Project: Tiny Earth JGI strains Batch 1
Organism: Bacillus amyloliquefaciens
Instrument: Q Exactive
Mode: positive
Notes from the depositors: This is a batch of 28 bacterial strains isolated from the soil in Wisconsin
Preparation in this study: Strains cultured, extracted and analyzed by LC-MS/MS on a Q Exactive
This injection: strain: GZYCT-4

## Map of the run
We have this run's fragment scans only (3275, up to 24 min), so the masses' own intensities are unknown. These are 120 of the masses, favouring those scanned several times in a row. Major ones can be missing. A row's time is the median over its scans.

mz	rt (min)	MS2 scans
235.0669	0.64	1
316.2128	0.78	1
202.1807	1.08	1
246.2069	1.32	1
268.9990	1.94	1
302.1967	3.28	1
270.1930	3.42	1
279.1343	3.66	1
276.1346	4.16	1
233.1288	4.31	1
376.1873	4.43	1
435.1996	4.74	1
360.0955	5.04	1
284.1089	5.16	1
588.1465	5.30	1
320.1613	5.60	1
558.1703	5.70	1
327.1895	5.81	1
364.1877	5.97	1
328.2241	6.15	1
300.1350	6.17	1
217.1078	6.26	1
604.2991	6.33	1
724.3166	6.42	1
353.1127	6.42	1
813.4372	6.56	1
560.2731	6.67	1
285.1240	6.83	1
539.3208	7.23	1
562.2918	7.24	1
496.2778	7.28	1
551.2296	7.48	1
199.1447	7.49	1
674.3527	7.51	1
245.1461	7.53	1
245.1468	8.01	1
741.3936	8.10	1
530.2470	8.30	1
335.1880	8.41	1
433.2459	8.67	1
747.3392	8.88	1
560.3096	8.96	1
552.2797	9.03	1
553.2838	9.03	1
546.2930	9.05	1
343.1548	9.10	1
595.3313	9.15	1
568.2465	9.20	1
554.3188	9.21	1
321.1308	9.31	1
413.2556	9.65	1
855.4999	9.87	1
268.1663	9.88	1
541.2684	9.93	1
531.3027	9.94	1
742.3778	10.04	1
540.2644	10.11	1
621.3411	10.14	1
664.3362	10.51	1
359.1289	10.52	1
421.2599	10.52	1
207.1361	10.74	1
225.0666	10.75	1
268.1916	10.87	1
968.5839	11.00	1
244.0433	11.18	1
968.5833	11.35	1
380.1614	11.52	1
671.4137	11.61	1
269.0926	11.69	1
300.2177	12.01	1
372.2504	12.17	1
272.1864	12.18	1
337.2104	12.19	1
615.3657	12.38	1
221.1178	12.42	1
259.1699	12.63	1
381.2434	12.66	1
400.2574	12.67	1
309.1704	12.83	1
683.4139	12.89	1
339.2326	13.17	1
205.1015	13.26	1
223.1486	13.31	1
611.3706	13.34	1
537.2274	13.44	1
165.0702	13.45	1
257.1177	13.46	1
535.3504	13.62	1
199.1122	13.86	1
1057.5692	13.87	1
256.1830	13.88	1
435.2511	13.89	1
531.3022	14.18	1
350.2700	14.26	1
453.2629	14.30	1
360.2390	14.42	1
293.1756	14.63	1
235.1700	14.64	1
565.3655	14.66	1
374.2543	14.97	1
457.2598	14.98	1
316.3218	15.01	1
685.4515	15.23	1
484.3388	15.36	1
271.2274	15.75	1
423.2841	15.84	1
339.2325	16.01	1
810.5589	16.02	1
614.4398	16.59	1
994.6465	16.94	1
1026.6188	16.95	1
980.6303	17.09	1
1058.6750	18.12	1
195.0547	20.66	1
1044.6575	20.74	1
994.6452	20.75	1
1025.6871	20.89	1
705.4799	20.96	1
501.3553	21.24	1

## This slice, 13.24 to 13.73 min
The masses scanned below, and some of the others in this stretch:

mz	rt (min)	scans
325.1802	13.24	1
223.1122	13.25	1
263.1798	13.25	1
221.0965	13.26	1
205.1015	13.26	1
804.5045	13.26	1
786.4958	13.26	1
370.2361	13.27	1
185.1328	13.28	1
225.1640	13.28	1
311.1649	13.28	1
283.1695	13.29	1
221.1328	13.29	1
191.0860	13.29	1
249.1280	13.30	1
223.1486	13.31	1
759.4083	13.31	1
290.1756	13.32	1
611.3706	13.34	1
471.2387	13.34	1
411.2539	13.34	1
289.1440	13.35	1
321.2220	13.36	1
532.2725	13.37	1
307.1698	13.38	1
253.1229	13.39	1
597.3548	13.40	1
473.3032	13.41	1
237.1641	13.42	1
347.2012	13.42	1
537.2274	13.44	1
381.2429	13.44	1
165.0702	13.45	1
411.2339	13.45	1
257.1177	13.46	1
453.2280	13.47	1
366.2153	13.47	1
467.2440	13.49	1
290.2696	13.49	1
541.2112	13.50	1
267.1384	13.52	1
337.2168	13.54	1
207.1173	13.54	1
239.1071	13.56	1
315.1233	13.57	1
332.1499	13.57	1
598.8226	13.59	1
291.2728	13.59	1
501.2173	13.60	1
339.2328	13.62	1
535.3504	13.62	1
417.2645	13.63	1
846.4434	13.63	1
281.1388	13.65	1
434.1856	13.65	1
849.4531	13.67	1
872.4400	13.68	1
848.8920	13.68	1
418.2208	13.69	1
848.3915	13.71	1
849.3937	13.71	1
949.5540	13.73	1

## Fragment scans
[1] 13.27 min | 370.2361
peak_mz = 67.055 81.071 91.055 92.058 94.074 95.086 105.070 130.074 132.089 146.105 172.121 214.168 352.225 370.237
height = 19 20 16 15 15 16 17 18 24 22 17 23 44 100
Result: Precursor loses H2O to 352.225. Fragments with one fitting formula: 105.070 C8H9+, 95.086 C7H11+, 91.055 C7H7+.

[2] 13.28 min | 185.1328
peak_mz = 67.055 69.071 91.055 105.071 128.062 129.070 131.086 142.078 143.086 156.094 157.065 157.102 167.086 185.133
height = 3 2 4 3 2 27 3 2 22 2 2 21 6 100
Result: Composition C14H17+; not identified further.
Peak assignments: 67.055: C5H7+ loss of C9H10 | 69.071: C5H9+ loss of C9H8 | 91.055: C7H7+ loss of C7H10 | 105.071: C8H9+ loss of C6H8 | 129.070: C10H9+ loss of C4H8 | 131.086: C10H11+ loss of C4H6 | 143.086: C11H11+ loss of C3H6 | 157.102: C12H13+ loss of C2H4 | 185.133: precursor

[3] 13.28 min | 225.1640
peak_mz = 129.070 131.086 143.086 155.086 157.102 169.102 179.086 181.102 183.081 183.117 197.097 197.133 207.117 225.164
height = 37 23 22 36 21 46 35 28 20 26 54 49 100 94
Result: Ion formula probably C17H21+. Possibly formed in the source.
Peak assignments: 129.070: C10H9+ loss of C7H12 | 131.086: C10H11+ loss of C7H10 | 143.086: C11H11+ loss of C6H10 | 155.086: C12H11+ loss of C5H10 | 157.102: C12H13+ loss of C5H8 | 169.102: C13H13+ loss of C4H8 | 181.102: C14H13+ loss of C3H8 | 183.117: C14H15+ loss of C3H6 | 197.133: C15H17+ loss of C2H4 | 225.164: precursor

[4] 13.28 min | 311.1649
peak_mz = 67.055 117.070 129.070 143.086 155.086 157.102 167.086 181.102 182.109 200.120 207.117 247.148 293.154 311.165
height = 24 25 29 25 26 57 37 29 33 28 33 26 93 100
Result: Composition C20H23O3+; not identified further.
Peak assignments: 67.055: C5H7+ | 117.070: C9H9+ loss of C11H14O3 | 129.070: C10H9+ loss of C10H14O3 | 143.086: C11H11+ loss of C9H12O3 | 155.086: C12H11+ loss of C8H12O3 | 157.102: C12H13+ loss of C8H10O3 | 167.086: C13H11+ loss of C7H12O3 | 181.102: C14H13+ loss of C6H10O3 | 182.109: C14H14+• | 200.120: C14H16O+• | 207.117: C16H15+ loss of C4H8O3 | 247.148: C19H19+ loss of CH2O2 + H2O | 293.154: C20H21O2+ loss of H2O | 311.165: precursor

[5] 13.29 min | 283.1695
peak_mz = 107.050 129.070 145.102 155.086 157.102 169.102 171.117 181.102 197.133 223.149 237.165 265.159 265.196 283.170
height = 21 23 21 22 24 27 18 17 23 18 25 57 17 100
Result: Composition C19H23O2+; not identified further.
Peak assignments: 107.050: C7H7O+ loss of C12H16O | 129.070: C10H9+ loss of C9H14O2 | 145.102: C11H13+ loss of C8H10O2 | 155.086: C12H11+ loss of C7H12O2 | 157.102: C12H13+ loss of C7H10O2 | 169.102: C13H13+ loss of C6H10O2 | 171.117: C13H15+ loss of C6H8O2 | 181.102: C14H13+ loss of C5H10O2 | 197.133: C15H17+ loss of C4H6O2 | 223.149: C17H19+ loss of C2H4O2 | 237.165: C18H21+ loss of CH2O2 | 265.159: C19H21O+ loss of H2O | 283.170: precursor

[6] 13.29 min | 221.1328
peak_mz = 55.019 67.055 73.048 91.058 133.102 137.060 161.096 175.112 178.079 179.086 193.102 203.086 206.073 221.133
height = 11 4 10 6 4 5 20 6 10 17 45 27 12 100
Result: Ion formula probably C17H17+.

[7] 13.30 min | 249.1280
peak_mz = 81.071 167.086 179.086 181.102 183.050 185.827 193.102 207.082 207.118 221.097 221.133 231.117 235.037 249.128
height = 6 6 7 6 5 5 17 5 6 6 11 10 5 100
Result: Composition C18H17O+; not identified further.
Peak assignments: 81.071: C6H9+ loss of C12H8O | 167.086: C13H11+ loss of C5H6O | 179.086: C14H11+ loss of C4H6O | 181.102: C14H13+ loss of C4H4O | 193.102: C15H13+ loss of C3H4O | 207.082: C15H11O+ loss of C3H6 | 207.118: C16H15+ loss of C2H2O | 221.097: C16H13O+ loss of C2H4 | 221.133: C17H17+ loss of CO | 231.117: C18H15+ loss of H2O | 249.128: precursor

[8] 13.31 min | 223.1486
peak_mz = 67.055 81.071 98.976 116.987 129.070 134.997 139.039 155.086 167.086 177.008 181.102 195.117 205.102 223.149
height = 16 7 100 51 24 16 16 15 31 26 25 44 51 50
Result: Precursor loses C2H4 to 195.117, C3H6 to 181.102, C4H8 to 167.086, C5H8 to 155.086. Fragments with one fitting formula: 155.086 C12H11+, 129.070 C10H9+.

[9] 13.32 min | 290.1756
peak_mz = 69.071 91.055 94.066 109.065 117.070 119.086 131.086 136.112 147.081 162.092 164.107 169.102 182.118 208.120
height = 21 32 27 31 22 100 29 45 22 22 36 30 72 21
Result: Composition C17H24NO3+; not identified further.
Peak assignments: 69.071: C5H9+ | 91.055: C7H7+ loss of C10H17NO3 | 94.066: C6H8N+ loss of C11H16O3 | 109.065: C7H9O+ loss of C10H15NO2 | 117.070: C9H9+ loss of C8H15NO3 | 119.086: C9H11+ loss of C8H13NO3 | 131.086: C10H11+ loss of C7H13NO3 | 136.112: C9H14N+ loss of C8H10O3 | 147.081: C10H11O+ loss of C7H13NO2 | 162.092: C10H12NO+ loss of C7H12O2 | 164.107: C10H14NO+ loss of C7H10O2 | 169.102: C13H13+ loss of C4H11NO3 | 182.118: C10H16NO2+ loss of C7H8O

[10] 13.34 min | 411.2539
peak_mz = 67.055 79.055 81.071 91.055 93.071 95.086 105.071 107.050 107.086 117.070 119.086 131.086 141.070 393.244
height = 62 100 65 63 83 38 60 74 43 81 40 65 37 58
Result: Composition C26H35O4+; not identified further.
Peak assignments: 67.055: C5H7+ | 79.055: C6H7+ | 81.071: C6H9+ | 91.055: C7H7+ | 93.071: C7H9+ | 95.086: C7H11+ | 105.071: C8H9+ | 107.050: C7H7O+ | 107.086: C8H11+ | 117.070: C9H9+ | 119.086: C9H11+ | 131.086: C10H11+ | 141.070: C11H9+ | 393.244: C26H33O3+ loss of H2O

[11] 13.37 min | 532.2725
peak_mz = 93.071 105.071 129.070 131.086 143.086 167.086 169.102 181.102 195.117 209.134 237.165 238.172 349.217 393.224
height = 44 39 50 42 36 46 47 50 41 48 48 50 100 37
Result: Fragments with one fitting formula: 169.102 C13H13+, 143.086 C11H11+, 131.086 C10H11+, 129.070 C10H9+, 105.071 C8H9+, 93.071 C7H9+.

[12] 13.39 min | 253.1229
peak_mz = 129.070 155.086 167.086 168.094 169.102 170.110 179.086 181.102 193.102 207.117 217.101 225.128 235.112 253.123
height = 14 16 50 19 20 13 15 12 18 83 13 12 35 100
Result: Composition C17H17O2+; not identified further.
Peak assignments: 129.070: C10H9+ loss of C7H8O2 | 155.086: C12H11+ loss of C5H6O2 | 167.086: C13H11+ loss of C4H6O2 | 168.094: C13H12+• | 169.102: C13H13+ loss of C4H4O2 | 170.110: C13H14+• | 179.086: C14H11+ loss of C3H6O2 | 181.102: C14H13+ loss of C3H4O2 | 193.102: C15H13+ loss of C2H4O2 | 207.117: C16H15+ loss of CH2O2 | 217.101: C17H13+ loss of 2 H2O | 225.128: C16H17O+ loss of CO | 235.112: C17H15O+ loss of H2O | 253.123: precursor

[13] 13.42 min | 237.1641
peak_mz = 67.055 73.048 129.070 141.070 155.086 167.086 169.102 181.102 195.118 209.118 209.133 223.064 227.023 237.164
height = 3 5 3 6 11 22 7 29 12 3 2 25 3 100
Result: Composition C18H21+; not identified further.
Peak assignments: 67.055: C5H7+ loss of C13H14 | 129.070: C10H9+ loss of C8H12 | 141.070: C11H9+ loss of C7H12 | 155.086: C12H11+ loss of C6H10 | 167.086: C13H11+ loss of C5H10 | 169.102: C13H13+ loss of C5H8 | 181.102: C14H13+ loss of C4H8 | 195.118: C15H15+ loss of C3H6 | 209.133: C16H17+ loss of C2H4 | 237.164: precursor

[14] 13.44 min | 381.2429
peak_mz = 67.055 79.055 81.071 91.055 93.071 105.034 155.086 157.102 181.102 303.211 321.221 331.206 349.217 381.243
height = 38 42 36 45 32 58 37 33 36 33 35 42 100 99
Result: Composition C25H33O3+; not identified further.
Peak assignments: 67.055: C5H7+ | 79.055: C6H7+ | 81.071: C6H9+ | 91.055: C7H7+ | 93.071: C7H9+ | 105.034: C7H5O+ | 155.086: C12H11+ | 157.102: C12H13+ | 181.102: C14H13+ | 303.211: C23H27+ loss of C2H6O3 | 331.206: C24H27O+ | 349.217: C24H29O2+ loss of CH4O | 381.243: precursor

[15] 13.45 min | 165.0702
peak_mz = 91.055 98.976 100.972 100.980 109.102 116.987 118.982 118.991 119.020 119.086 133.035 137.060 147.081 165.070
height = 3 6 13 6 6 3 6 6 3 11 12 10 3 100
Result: Ion formula probably C13H9+. Possibly formed in the source.

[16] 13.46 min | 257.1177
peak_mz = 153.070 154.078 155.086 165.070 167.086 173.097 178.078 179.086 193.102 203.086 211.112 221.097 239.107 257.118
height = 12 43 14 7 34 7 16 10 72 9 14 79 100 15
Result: Composition C16H17O3+; not identified further.
Peak assignments: 153.070: C12H9+ loss of C4H8O3 | 154.078: C12H10+• | 155.086: C12H11+ loss of C4H6O3 | 165.070: C13H9+ loss of C3H8O3 | 167.086: C13H11+ loss of C3H6O3 | 173.097: C12H13O+ loss of C4H4O2 | 178.078: C14H10+• | 179.086: C14H11+ loss of C2H6O3 | 193.102: C15H13+ loss of CH2O2 + H2O | 203.086: C16H11+ loss of 3 H2O | 211.112: C15H15O+ loss of CH2O2 | 221.097: C16H13O+ loss of 2 H2O | 239.107: C16H15O2+ loss of H2O | 257.118: precursor

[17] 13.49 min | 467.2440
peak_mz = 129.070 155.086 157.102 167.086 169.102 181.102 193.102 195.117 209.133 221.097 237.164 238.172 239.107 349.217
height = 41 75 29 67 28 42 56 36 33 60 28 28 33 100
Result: [M+H-2H2O]+ of C28H38O8; a weak lead is 7-O-succinyl macrolactin A, CC1CCCC=CC=CC(O)CC(O)CC=CC=CC(OC(=O)CCC(=O)O)CC=CC=CC(=O)O1 or something close to it.
Structure candidates for C28H38O8 [M+H-2H2O]+, most likely first: 7-O-succinyl macrolactin A, CC1CCCC=CC=CC(O)CC(O)CC=CC=CC(OC(=O)CCC(=O)O)CC=CC=CC(=O)O1 0.38 | other 0.62
Peak assignments: 129.070: C10H9+ | 155.086: C12H11+ | 157.102: C12H13+ | 167.086: C13H11+ | 169.102: C13H13+ | 181.102: C14H13+ | 193.102: C15H13+ | 195.117: C15H15+ | 209.133: C16H17+ | 221.097: C16H13O+ | 237.164: C18H21+ | 238.172: C18H22+• | 239.107: C16H15O2+ | 349.217: C24H29O2+ loss of C4H6O4

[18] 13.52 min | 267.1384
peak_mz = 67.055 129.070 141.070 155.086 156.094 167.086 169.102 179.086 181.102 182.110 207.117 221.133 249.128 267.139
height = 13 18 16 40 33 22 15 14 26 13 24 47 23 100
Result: Composition C18H19O2+; not identified further.
Peak assignments: 67.055: C5H7+ | 129.070: C10H9+ loss of C8H10O2 | 141.070: C11H9+ loss of C7H10O2 | 155.086: C12H11+ loss of C6H8O2 | 156.094: C12H12+• | 167.086: C13H11+ loss of C5H8O2 | 169.102: C13H13+ loss of C5H6O2 | 179.086: C14H11+ loss of C4H8O2 | 181.102: C14H13+ loss of C4H6O2 | 182.110: C14H14+• | 207.117: C16H15+ loss of C2H4O2 | 221.133: C17H17+ loss of CH2O2 | 249.128: C18H17O+ loss of H2O | 267.139: precursor

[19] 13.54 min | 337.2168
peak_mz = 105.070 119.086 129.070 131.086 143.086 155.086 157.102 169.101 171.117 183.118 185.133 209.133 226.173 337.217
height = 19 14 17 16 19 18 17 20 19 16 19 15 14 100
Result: Composition C23H29O2+; not identified further.
Peak assignments: 105.070: C8H9+ | 119.086: C9H11+ | 129.070: C10H9+ | 131.086: C10H11+ | 143.086: C11H11+ loss of C12H18O2 | 155.086: C12H11+ loss of C11H18O2 | 157.102: C12H13+ loss of C11H16O2 | 169.101: C13H13+ loss of C10H16O2 | 171.117: C13H15+ loss of C10H14O2 | 183.118: C14H15+ loss of C9H14O2 | 185.133: C14H17+ loss of C9H12O2 | 209.133: C16H17+ loss of C7H12O2 | 226.173: C17H22+• | 337.217: precursor

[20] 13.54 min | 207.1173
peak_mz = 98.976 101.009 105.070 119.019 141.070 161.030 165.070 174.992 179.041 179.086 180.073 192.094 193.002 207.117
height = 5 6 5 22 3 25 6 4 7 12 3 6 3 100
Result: Precursor loses C2H4 to 179.086, C3H6 to 165.070. Fragments with one fitting formula: 141.070 C11H9+.

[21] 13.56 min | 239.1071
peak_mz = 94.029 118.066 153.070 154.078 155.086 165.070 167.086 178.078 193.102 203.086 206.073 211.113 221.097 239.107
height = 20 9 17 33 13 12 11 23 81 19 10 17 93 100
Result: Composition C16H15O2+; not identified further.
Peak assignments: 153.070: C12H9+ loss of C4H6O2 | 154.078: C12H10+• | 155.086: C12H11+ loss of C4H4O2 | 165.070: C13H9+ loss of C3H6O2 | 167.086: C13H11+ loss of C3H4O2 | 178.078: C14H10+• | 193.102: C15H13+ loss of CH2O2 | 203.086: C16H11+ loss of 2 H2O | 206.073: C15H10O+• | 211.113: C15H15O+ loss of CO | 221.097: C16H13O+ loss of H2O | 239.107: precursor

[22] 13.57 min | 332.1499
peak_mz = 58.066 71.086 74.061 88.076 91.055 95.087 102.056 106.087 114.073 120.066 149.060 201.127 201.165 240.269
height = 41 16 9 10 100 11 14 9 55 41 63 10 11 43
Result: Composition C18H22NO5+; not identified further.
Peak assignments: 71.086: C5H11+ | 91.055: C7H7+ | 95.087: C7H11+ | 149.060: C9H9O2+ loss of C9H13NO3 | 201.127: C14H17O+ loss of C4H5NO4 | 201.165: C15H21+ loss of C3HNO5

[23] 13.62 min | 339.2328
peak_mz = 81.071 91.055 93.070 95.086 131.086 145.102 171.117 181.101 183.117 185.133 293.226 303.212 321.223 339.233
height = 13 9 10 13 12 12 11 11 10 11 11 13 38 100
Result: Composition C23H31O2+; not identified further.
Structure candidates, most likely first: Digitoxigenin, CC12CCC(O)CC1CCC1C2CCC2(C)C(C3=CC(=O)OC3)CCC12O as [M+H-2H2O]+ 0.17 | O=C1CCCC=CCC2C(CC(O)C2CCCCCc2ccccc2)O1 as [M+H-H2O]+ 0.06 | Rostafuroxin, CC12CCC(O)CC1CCC1C2CCC2(C)C(O)(c3ccoc3)CCC12O as [M+H-2H2O]+ 0.03 | other 0.74
Peak assignments: 81.071: C6H9+ | 91.055: C7H7+ | 93.070: C7H9+ | 95.086: C7H11+ | 131.086: C10H11+ | 145.102: C11H13+ loss of C12H18O2 | 171.117: C13H15+ loss of C10H16O2 | 181.101: C14H13+ loss of C9H18O2 | 183.117: C14H15+ loss of C9H16O2 | 185.133: C14H17+ loss of C9H14O2 | 303.212: C23H27+ loss of 2 H2O | 321.223: C23H29O+ loss of H2O | 339.233: precursor

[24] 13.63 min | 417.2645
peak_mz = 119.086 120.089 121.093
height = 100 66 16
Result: Ion formula probably C25H37O5+. This scan alone may not settle the call.
Peak assignments: 119.086: C9H11+

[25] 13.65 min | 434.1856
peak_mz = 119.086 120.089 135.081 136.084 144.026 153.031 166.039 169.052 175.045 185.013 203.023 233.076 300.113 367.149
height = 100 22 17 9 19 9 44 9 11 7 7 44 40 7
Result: Fragments with one fitting formula: 135.081 C9H11O+, 119.086 C9H11+.

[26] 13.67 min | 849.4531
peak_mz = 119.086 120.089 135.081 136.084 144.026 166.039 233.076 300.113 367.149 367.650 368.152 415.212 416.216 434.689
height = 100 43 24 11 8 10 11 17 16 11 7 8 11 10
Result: Fragments with one fitting formula: 135.081 C9H11O+, 119.086 C9H11+.

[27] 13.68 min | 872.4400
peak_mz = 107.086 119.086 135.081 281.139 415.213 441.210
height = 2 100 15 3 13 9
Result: Fragments with one fitting formula: 135.081 C9H11O+, 119.086 C9H11+.

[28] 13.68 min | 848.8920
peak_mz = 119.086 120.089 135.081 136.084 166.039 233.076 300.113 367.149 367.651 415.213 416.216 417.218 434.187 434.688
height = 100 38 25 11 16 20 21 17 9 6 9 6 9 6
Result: Fragments with one fitting formula: 135.081 C9H11O+, 119.086 C9H11+.

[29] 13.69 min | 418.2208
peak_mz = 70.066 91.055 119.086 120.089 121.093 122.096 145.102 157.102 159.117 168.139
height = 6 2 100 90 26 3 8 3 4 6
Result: Fragments with one fitting formula: 168.139 C10H18NO+, 145.102 C11H13+, 119.086 C9H11+.

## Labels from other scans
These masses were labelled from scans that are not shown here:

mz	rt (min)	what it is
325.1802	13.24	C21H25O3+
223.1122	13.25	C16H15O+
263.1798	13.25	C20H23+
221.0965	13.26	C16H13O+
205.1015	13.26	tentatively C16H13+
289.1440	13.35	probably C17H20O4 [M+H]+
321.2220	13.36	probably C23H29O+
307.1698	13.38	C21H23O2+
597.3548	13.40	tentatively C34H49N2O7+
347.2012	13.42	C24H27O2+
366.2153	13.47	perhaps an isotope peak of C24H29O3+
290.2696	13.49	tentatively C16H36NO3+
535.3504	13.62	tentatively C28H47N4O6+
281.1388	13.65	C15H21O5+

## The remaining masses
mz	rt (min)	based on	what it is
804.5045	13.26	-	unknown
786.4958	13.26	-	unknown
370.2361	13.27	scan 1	unknown
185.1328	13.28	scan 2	C14H17+
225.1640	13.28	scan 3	tentatively C17H21+
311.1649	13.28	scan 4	C20H23O3+
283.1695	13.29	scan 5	C19H23O2+
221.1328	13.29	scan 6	tentatively C17H17+
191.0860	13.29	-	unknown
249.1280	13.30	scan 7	C18H17O+
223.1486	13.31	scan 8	unknown
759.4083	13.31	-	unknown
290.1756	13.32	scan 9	C17H24NO3+
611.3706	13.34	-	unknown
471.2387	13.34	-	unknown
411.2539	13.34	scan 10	C26H35O4+
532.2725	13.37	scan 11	unknown
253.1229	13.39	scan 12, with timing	probably [M+H-2H2O]+ of the molecule that gives 289.1440 (C17H20O4)
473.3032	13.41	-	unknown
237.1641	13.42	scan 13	C18H21+
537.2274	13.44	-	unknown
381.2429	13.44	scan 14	C25H33O3+
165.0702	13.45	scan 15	tentatively C13H9+
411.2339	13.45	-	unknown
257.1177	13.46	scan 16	C16H17O3+
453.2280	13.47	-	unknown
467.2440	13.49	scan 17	tentatively 7-O-succinyl macrolactin A or an isomer, C28H38O8 [M+H-2H2O]+
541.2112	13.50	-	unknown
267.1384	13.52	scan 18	C18H19O2+
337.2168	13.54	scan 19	C23H29O2+
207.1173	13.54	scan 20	unknown
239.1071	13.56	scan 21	C16H15O2+
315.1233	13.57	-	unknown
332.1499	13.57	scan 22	C18H22NO5+
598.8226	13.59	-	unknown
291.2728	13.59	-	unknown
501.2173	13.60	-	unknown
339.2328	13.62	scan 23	C23H31O2+
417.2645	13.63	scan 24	tentatively C25H37O5+
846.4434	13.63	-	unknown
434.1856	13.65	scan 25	unknown
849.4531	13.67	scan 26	unknown
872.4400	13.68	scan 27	unknown
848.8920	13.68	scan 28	unknown
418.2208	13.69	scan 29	unknown
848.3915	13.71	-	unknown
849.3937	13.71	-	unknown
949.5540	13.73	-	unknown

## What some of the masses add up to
- At 13.35 min, 2 masses probably come from one molecule, C17H20O4: 289.1440 [M+H]+ and 253.1229 [M+H-2H2O]+.